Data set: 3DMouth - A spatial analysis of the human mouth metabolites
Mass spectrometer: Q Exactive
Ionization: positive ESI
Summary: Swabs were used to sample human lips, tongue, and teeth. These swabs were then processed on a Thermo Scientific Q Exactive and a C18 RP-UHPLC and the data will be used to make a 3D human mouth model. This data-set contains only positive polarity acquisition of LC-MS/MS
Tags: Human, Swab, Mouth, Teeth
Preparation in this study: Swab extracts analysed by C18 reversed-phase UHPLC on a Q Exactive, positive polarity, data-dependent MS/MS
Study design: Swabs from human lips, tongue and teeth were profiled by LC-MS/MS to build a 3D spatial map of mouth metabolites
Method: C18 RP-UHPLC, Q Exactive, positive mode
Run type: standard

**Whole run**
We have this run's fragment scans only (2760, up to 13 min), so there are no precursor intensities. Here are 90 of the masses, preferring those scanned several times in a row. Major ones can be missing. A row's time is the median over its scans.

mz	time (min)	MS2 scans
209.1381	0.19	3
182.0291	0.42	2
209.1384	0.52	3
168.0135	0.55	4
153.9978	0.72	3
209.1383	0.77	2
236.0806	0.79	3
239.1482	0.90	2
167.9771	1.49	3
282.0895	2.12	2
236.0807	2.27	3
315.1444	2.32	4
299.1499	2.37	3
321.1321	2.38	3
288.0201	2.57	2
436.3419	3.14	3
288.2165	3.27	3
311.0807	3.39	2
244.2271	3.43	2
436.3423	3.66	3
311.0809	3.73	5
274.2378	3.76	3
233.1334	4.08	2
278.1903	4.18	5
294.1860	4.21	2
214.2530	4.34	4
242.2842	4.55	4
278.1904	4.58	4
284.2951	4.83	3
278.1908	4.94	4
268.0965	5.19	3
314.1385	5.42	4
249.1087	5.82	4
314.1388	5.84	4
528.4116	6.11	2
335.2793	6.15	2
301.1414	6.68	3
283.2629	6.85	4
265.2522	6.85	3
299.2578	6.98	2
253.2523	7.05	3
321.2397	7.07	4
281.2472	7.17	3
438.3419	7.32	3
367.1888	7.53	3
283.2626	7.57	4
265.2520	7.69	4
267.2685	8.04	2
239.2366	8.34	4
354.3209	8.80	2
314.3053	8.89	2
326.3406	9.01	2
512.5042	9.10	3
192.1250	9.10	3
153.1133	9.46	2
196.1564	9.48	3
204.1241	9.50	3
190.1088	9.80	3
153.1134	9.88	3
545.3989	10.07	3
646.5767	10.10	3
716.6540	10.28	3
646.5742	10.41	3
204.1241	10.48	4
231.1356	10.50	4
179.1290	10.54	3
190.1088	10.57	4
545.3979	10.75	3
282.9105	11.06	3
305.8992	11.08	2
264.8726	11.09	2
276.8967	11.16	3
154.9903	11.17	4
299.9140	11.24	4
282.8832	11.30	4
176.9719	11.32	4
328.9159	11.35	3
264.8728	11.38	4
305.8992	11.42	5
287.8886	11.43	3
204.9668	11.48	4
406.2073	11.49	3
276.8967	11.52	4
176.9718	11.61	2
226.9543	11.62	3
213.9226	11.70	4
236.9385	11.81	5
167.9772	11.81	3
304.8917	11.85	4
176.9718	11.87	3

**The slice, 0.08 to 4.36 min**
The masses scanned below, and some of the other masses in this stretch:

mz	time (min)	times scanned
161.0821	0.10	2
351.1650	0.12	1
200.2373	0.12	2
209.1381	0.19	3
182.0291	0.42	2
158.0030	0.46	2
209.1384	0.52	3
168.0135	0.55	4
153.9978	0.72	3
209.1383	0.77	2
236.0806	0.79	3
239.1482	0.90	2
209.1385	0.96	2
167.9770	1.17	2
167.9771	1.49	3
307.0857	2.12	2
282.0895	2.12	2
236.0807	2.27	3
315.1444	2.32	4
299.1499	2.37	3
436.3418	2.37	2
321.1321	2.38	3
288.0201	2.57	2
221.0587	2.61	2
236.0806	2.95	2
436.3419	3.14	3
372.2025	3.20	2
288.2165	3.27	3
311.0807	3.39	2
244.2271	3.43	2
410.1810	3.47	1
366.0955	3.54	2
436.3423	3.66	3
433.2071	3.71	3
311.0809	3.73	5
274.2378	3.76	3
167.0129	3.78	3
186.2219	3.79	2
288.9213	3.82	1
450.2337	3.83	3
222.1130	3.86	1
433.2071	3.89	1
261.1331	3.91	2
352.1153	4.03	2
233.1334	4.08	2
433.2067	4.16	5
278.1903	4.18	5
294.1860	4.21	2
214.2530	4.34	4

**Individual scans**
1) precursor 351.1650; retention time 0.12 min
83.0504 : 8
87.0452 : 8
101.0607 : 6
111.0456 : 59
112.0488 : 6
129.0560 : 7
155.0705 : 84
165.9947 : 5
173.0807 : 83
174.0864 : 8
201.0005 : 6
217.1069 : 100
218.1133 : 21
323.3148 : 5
Tentative composition C15H27O9+. Confidence 0.62.
Fragment ions:
83.0504 C5H7O+
87.0452 C4H7O2+
101.0607 C5H9O2+
111.0456 C6H7O2+
129.0560 C6H9O3+
155.0705 C8H11O3+
173.0807 C8H13O4+
217.1069 C10H17O5+
Possible structures for C15H26O9 [M+H]+ (probability):
O=C(O)CCCCC(=O)OCCOCCOCCOCCC(=O)O: 0.16
COC(=O)COCCOCCOCCOC(=O)CCCCC(=O)O: 0.06
none of these: 0.78

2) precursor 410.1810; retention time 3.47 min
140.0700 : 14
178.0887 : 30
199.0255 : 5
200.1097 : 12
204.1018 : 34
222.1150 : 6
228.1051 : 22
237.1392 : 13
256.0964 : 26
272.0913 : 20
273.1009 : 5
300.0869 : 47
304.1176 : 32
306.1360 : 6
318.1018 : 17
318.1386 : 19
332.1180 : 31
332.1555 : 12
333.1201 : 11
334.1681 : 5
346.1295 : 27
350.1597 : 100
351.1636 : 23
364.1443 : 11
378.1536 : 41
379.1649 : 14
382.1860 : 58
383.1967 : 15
Ion C20H28NO8+, likely [M+H]+ of C20H27NO8; structure open. Confidence 0.85.
Fragment ions:
140.0700 C7H10NO2+
178.0887 C10H12NO2+
199.0255 C8H7O6+
200.1097 C13H14NO+
204.1018 C12H14NO2+
222.1150 C12H16NO3+
228.1051 C14H14NO2+
304.1176 C16H18NO5+
306.1360 C16H20NO5+
318.1386 C17H20NO5+ (loss of C3H8O3)
332.1180 C17H18NO6+
334.1681 C18H24NO5+ (loss of C2H4O3)
346.1295 C18H20NO6+
350.1597 C18H24NO6+ (loss of C2H4O2)
364.1443 C18H22NO7+ (loss of C2H6O)
378.1536 C19H24NO7+ (loss of CH4O)
382.1860 C19H28NO7+ (loss of CO)

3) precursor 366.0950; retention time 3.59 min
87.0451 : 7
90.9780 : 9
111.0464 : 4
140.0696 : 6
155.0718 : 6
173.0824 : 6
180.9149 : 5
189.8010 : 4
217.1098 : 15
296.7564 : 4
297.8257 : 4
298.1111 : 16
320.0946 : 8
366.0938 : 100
By mass alone: 111.0464 C6H7O2+, 87.0451 C4H7O2+. No confident formula. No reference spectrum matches.

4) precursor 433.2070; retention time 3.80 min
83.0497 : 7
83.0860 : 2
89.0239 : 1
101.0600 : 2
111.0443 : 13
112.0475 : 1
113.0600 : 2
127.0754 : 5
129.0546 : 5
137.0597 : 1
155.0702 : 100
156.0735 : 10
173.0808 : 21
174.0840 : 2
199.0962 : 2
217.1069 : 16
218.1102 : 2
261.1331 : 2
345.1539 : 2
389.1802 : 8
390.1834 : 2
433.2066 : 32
[M+H]+ of C20H32O10; best candidate, uncertain: 1,4,7,14,17,20-hexaoxacyclohexacosane-8,13,21,26-tetrone, O=C1CCCCC(=O)OCCOCCOC(=O)CCCCC(=O)OCCOCCO1. Confidence 0.67. Likely class: Carboxylic acids and derivatives.
Fragment ions:
83.0497 C5H7O+
111.0443 C6H7O2+
127.0754 C7H11O2+
129.0546 C6H9O3+
155.0702 C8H11O3+
173.0808 C8H13O4+
217.1069 C10H17O5+
389.1802 C18H29O9+ (loss of C2H4O)
433.2066 C20H33O10+ precursor
Possible structures for C20H32O10 [M+H]+ (probability):
1,4,7,14,17,20-hexaoxacyclohexacosane-8,13,21,26-tetrone, O=C1CCCCC(=O)OCCOCCOC(=O)CCCCC(=O)OCCOCCO1: 0.67
none of these: 0.33

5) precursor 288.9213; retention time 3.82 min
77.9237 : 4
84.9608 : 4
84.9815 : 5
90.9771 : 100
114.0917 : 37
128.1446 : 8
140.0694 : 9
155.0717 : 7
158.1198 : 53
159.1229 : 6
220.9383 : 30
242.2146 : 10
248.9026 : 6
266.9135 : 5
No confident formula. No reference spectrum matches.

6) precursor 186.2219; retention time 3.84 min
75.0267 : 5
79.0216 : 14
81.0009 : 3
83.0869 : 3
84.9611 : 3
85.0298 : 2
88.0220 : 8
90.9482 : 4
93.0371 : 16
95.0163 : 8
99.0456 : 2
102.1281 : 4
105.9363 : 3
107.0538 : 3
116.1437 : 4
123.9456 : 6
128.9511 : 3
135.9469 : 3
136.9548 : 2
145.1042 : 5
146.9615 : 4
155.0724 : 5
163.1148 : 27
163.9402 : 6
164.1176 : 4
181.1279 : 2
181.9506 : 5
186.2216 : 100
Tentative composition C12H28N+. Possibly formed in the source.

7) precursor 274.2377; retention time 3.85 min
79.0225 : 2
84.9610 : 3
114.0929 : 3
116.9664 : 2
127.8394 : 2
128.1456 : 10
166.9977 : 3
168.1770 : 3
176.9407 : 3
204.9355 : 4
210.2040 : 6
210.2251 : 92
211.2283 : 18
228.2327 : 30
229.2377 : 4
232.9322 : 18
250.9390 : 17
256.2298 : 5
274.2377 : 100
Tentative composition C15H32NO3+. A better scan would help confirm this.

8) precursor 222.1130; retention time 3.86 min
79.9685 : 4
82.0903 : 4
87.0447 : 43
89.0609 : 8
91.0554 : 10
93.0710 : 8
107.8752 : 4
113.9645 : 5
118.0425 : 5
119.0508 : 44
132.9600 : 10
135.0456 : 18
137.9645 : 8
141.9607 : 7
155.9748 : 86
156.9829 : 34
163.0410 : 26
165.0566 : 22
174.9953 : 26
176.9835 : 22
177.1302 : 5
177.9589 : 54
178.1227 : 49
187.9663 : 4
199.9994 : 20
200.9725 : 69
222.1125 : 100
Composition C12H16NO3+; not identified further.

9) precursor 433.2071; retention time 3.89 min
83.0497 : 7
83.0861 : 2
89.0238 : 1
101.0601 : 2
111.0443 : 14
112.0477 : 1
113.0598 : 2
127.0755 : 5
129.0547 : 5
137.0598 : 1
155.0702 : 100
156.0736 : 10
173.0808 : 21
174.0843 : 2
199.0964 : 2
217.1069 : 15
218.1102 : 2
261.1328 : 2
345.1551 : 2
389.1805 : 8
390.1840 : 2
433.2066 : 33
[M+H]+ of C20H32O10; best candidate, uncertain: 1,4,7,14,17,20-hexaoxacyclohexacosane-8,13,21,26-tetrone, O=C1CCCCC(=O)OCCOCCOC(=O)CCCCC(=O)OCCOCCO1. Confidence 0.67. Likely class: Carboxylic acids and derivatives.
Fragment ions:
83.0497 C5H7O+
111.0443 C6H7O2+
127.0755 C7H11O2+
129.0547 C6H9O3+
155.0702 C8H11O3+
173.0808 C8H13O4+
217.1069 C10H17O5+
389.1805 C18H29O9+ (loss of C2H4O)
433.2066 C20H33O10+ precursor
Possible structures for C20H32O10 [M+H]+ (probability):
1,4,7,14,17,20-hexaoxacyclohexacosane-8,13,21,26-tetrone, O=C1CCCCC(=O)OCCOCCOC(=O)CCCCC(=O)OCCOCCO1: 0.67
none of these: 0.33

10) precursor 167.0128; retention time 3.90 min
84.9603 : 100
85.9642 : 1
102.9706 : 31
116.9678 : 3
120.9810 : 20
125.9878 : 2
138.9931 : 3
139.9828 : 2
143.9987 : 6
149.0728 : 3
Likely inorganic or metal-containing ion. Confidence 0.80.

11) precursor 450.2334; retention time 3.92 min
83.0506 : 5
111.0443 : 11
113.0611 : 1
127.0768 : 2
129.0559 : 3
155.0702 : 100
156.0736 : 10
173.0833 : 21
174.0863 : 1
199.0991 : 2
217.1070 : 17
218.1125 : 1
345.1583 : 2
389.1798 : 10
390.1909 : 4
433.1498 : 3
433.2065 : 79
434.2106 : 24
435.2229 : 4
[M+NH4]+ of C20H32O10, probably 1,4,7,14,17,20-hexaoxacyclohexacosane-8,13,21,26-tetrone, O=C1CCCCC(=O)OCCOCCOC(=O)CCCCC(=O)OCCOCCO1. Confidence 0.74. Likely class: Carboxylic acids and derivatives.
Fragment ions:
83.0506 C5H7O+
111.0443 C6H7O2+
155.0702 C8H11O3+
173.0833 C8H13O4+
217.1070 C10H17O5+
389.1798 C18H29O9+ (loss of C2H7NO)
433.2065 C20H33O10+ (loss of NH3)
Possible structures for C20H32O10 [M+NH4]+ (probability):
1,4,7,14,17,20-hexaoxacyclohexacosane-8,13,21,26-tetrone, O=C1CCCCC(=O)OCCOCCOC(=O)CCCCC(=O)OCCOCCO1: 0.74
none of these: 0.26

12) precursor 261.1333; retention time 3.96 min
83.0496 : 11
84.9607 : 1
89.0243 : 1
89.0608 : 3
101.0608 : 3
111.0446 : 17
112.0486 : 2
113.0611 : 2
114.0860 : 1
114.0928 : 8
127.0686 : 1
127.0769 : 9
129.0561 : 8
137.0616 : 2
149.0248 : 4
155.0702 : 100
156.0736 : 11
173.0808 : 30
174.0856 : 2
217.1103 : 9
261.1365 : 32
Likely magnesium adduct ion: MgC12H19N3O2+. Confidence 0.65.

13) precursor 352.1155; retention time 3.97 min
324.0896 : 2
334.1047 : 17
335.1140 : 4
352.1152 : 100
Ion C18H19NNaO5+, likely [M+Na]+ of C18H19NO5; structure open. Confidence 0.74.
Fragment ions:
334.1047 C18H17NNaO4+ (loss of H2O)
352.1152 C18H19NNaO5+ precursor

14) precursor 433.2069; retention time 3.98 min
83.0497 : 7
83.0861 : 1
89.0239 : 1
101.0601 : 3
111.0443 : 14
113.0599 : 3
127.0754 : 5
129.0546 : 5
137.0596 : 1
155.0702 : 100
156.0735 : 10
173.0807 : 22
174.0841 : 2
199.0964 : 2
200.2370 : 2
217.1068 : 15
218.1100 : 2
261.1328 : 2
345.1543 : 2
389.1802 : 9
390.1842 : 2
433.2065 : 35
[M+H]+ of C20H32O10; best candidate, uncertain: 1,4,7,14,17,20-hexaoxacyclohexacosane-8,13,21,26-tetrone, O=C1CCCCC(=O)OCCOCCOC(=O)CCCCC(=O)OCCOCCO1. Confidence 0.67. Likely class: Carboxylic acids and derivatives.
Fragment ions:
83.0497 C5H7O+
111.0443 C6H7O2+
127.0754 C7H11O2+
129.0546 C6H9O3+
155.0702 C8H11O3+
173.0807 C8H13O4+
217.1068 C10H17O5+
389.1802 C18H29O9+ (loss of C2H4O)
433.2065 C20H33O10+ precursor
Possible structures for C20H32O10 [M+H]+ (probability):
1,4,7,14,17,20-hexaoxacyclohexacosane-8,13,21,26-tetrone, O=C1CCCCC(=O)OCCOCCOC(=O)CCCCC(=O)OCCOCCO1: 0.67
none of these: 0.33

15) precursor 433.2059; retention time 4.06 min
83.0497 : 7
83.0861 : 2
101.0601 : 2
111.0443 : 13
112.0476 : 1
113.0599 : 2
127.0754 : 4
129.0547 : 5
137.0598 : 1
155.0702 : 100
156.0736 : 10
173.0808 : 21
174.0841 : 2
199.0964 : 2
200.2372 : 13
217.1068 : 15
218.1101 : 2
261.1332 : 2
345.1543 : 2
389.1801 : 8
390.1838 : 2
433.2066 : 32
[M+H]+ of C20H32O10; best candidate, uncertain: 1,4,7,14,17,20-hexaoxacyclohexacosane-8,13,21,26-tetrone, O=C1CCCCC(=O)OCCOCCOC(=O)CCCCC(=O)OCCOCCO1. Confidence 0.67. Likely class: Carboxylic acids and derivatives.
Fragment ions:
83.0497 C5H7O+
111.0443 C6H7O2+
127.0754 C7H11O2+
129.0547 C6H9O3+
155.0702 C8H11O3+
173.0808 C8H13O4+
217.1068 C10H17O5+
389.1801 C18H29O9+ (loss of C2H4O)
433.2066 C20H33O10+ precursor
Possible structures for C20H32O10 [M+H]+ (probability):
1,4,7,14,17,20-hexaoxacyclohexacosane-8,13,21,26-tetrone, O=C1CCCCC(=O)OCCOCCOC(=O)CCCCC(=O)OCCOCCO1: 0.67
none of these: 0.33

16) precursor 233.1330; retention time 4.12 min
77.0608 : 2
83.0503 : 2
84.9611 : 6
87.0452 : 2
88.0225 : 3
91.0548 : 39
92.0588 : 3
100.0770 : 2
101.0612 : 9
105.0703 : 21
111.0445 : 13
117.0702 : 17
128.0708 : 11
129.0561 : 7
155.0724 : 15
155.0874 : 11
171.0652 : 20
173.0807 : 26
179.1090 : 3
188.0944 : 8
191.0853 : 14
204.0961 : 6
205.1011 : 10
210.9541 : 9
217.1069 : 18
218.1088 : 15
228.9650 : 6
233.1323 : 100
Tentative composition C18H17+. Possibly formed in the source.

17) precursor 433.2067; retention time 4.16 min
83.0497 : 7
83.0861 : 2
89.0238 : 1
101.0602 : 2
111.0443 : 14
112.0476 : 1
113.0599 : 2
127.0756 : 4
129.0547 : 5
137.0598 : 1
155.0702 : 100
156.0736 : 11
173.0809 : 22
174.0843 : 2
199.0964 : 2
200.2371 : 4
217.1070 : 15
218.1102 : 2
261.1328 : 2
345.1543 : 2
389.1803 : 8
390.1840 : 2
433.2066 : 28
[M+H]+ of C20H32O10; best candidate, uncertain: 1,4,7,14,17,20-hexaoxacyclohexacosane-8,13,21,26-tetrone, O=C1CCCCC(=O)OCCOCCOC(=O)CCCCC(=O)OCCOCCO1. Confidence 0.67. Likely class: Carboxylic acids and derivatives.
Fragment ions:
83.0497 C5H7O+
111.0443 C6H7O2+
127.0756 C7H11O2+
129.0547 C6H9O3+
155.0702 C8H11O3+
173.0809 C8H13O4+
217.1070 C10H17O5+
389.1803 C18H29O9+ (loss of C2H4O)
433.2066 C20H33O10+ precursor
Possible structures for C20H32O10 [M+H]+ (probability):
1,4,7,14,17,20-hexaoxacyclohexacosane-8,13,21,26-tetrone, O=C1CCCCC(=O)OCCOCCOC(=O)CCCCC(=O)OCCOCCO1: 0.67
none of these: 0.33

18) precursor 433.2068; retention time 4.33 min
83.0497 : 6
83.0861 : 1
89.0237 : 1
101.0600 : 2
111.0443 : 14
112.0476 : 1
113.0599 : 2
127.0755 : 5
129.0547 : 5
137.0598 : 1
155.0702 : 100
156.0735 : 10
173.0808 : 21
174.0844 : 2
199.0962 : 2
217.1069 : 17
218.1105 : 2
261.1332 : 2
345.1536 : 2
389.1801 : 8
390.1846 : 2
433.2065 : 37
[M+H]+ of C20H32O10; best candidate, uncertain: 1,4,7,14,17,20-hexaoxacyclohexacosane-8,13,21,26-tetrone, O=C1CCCCC(=O)OCCOCCOC(=O)CCCCC(=O)OCCOCCO1. Confidence 0.67. Likely class: Carboxylic acids and derivatives.
Fragment ions:
83.0497 C5H7O+
111.0443 C6H7O2+
127.0755 C7H11O2+
129.0547 C6H9O3+
155.0702 C8H11O3+
173.0808 C8H13O4+
217.1069 C10H17O5+
389.1801 C18H29O9+ (loss of C2H4O)
433.2065 C20H33O10+ precursor
Possible structures for C20H32O10 [M+H]+ (probability):
1,4,7,14,17,20-hexaoxacyclohexacosane-8,13,21,26-tetrone, O=C1CCCCC(=O)OCCOCCOC(=O)CCCCC(=O)OCCOCCO1: 0.67
none of these: 0.33

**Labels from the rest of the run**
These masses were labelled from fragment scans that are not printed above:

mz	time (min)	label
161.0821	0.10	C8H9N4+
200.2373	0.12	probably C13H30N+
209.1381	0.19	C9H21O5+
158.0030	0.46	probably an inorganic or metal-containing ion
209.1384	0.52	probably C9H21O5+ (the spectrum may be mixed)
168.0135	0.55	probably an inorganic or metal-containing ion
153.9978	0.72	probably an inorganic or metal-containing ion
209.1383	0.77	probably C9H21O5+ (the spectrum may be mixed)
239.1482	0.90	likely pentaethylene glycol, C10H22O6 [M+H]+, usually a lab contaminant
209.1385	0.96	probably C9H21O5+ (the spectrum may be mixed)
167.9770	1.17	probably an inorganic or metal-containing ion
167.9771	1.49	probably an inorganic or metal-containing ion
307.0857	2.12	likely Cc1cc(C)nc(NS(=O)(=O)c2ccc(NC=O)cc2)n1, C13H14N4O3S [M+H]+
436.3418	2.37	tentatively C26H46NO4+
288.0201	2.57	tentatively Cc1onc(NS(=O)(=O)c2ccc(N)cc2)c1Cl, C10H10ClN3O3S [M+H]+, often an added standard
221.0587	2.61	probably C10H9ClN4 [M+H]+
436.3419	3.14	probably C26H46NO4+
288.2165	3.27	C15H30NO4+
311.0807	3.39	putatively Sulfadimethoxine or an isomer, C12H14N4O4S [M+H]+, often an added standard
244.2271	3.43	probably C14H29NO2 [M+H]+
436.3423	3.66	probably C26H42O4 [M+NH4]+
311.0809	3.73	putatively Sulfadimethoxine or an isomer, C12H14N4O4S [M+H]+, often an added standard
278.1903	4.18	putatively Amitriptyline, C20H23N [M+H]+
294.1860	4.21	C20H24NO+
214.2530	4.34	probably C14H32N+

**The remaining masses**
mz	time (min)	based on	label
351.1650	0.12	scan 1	tentatively C15H27O9+
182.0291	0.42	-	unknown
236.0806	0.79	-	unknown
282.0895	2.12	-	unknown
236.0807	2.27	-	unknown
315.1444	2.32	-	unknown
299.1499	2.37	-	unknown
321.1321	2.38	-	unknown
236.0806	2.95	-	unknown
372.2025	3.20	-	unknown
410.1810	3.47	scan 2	probably C20H27NO8 [M+H]+
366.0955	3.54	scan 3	unknown
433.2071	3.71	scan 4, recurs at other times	tentatively 1,4,7,14,17,20-hexaoxacyclohexacosane-8,13,21,26-tetrone, C20H32O10 [M+H]+, usually a lab contaminant (perhaps background, or a peak's tail)
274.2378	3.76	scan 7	tentatively C15H32NO3+
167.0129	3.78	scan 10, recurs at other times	probably an inorganic or metal-containing ion (perhaps background, or a peak's tail)
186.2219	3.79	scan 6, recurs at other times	tentatively C12H28N+ (perhaps background, or a peak's tail)
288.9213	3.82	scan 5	unknown
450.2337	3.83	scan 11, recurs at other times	likely 1,4,7,14,17,20-hexaoxacyclohexacosane-8,13,21,26-tetrone, C20H32O10 [M+NH4]+, usually a lab contaminant (perhaps background, or a peak's tail)
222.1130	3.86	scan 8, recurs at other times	probably C12H16NO3+ (perhaps background, or a peak's tail)
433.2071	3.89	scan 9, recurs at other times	tentatively 1,4,7,14,17,20-hexaoxacyclohexacosane-8,13,21,26-tetrone, C20H32O10 [M+H]+, usually a lab contaminant (perhaps background, or a peak's tail)
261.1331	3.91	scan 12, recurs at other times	probably a magnesium adduct ion (perhaps background, or a peak's tail)
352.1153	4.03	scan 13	probably C18H19NO5 [M+Na]+
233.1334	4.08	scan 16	tentatively C18H17+
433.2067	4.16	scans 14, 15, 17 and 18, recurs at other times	tentatively 1,4,7,14,17,20-hexaoxacyclohexacosane-8,13,21,26-tetrone, C20H32O10 [M+H]+, usually a lab contaminant (perhaps background, or a peak's tail)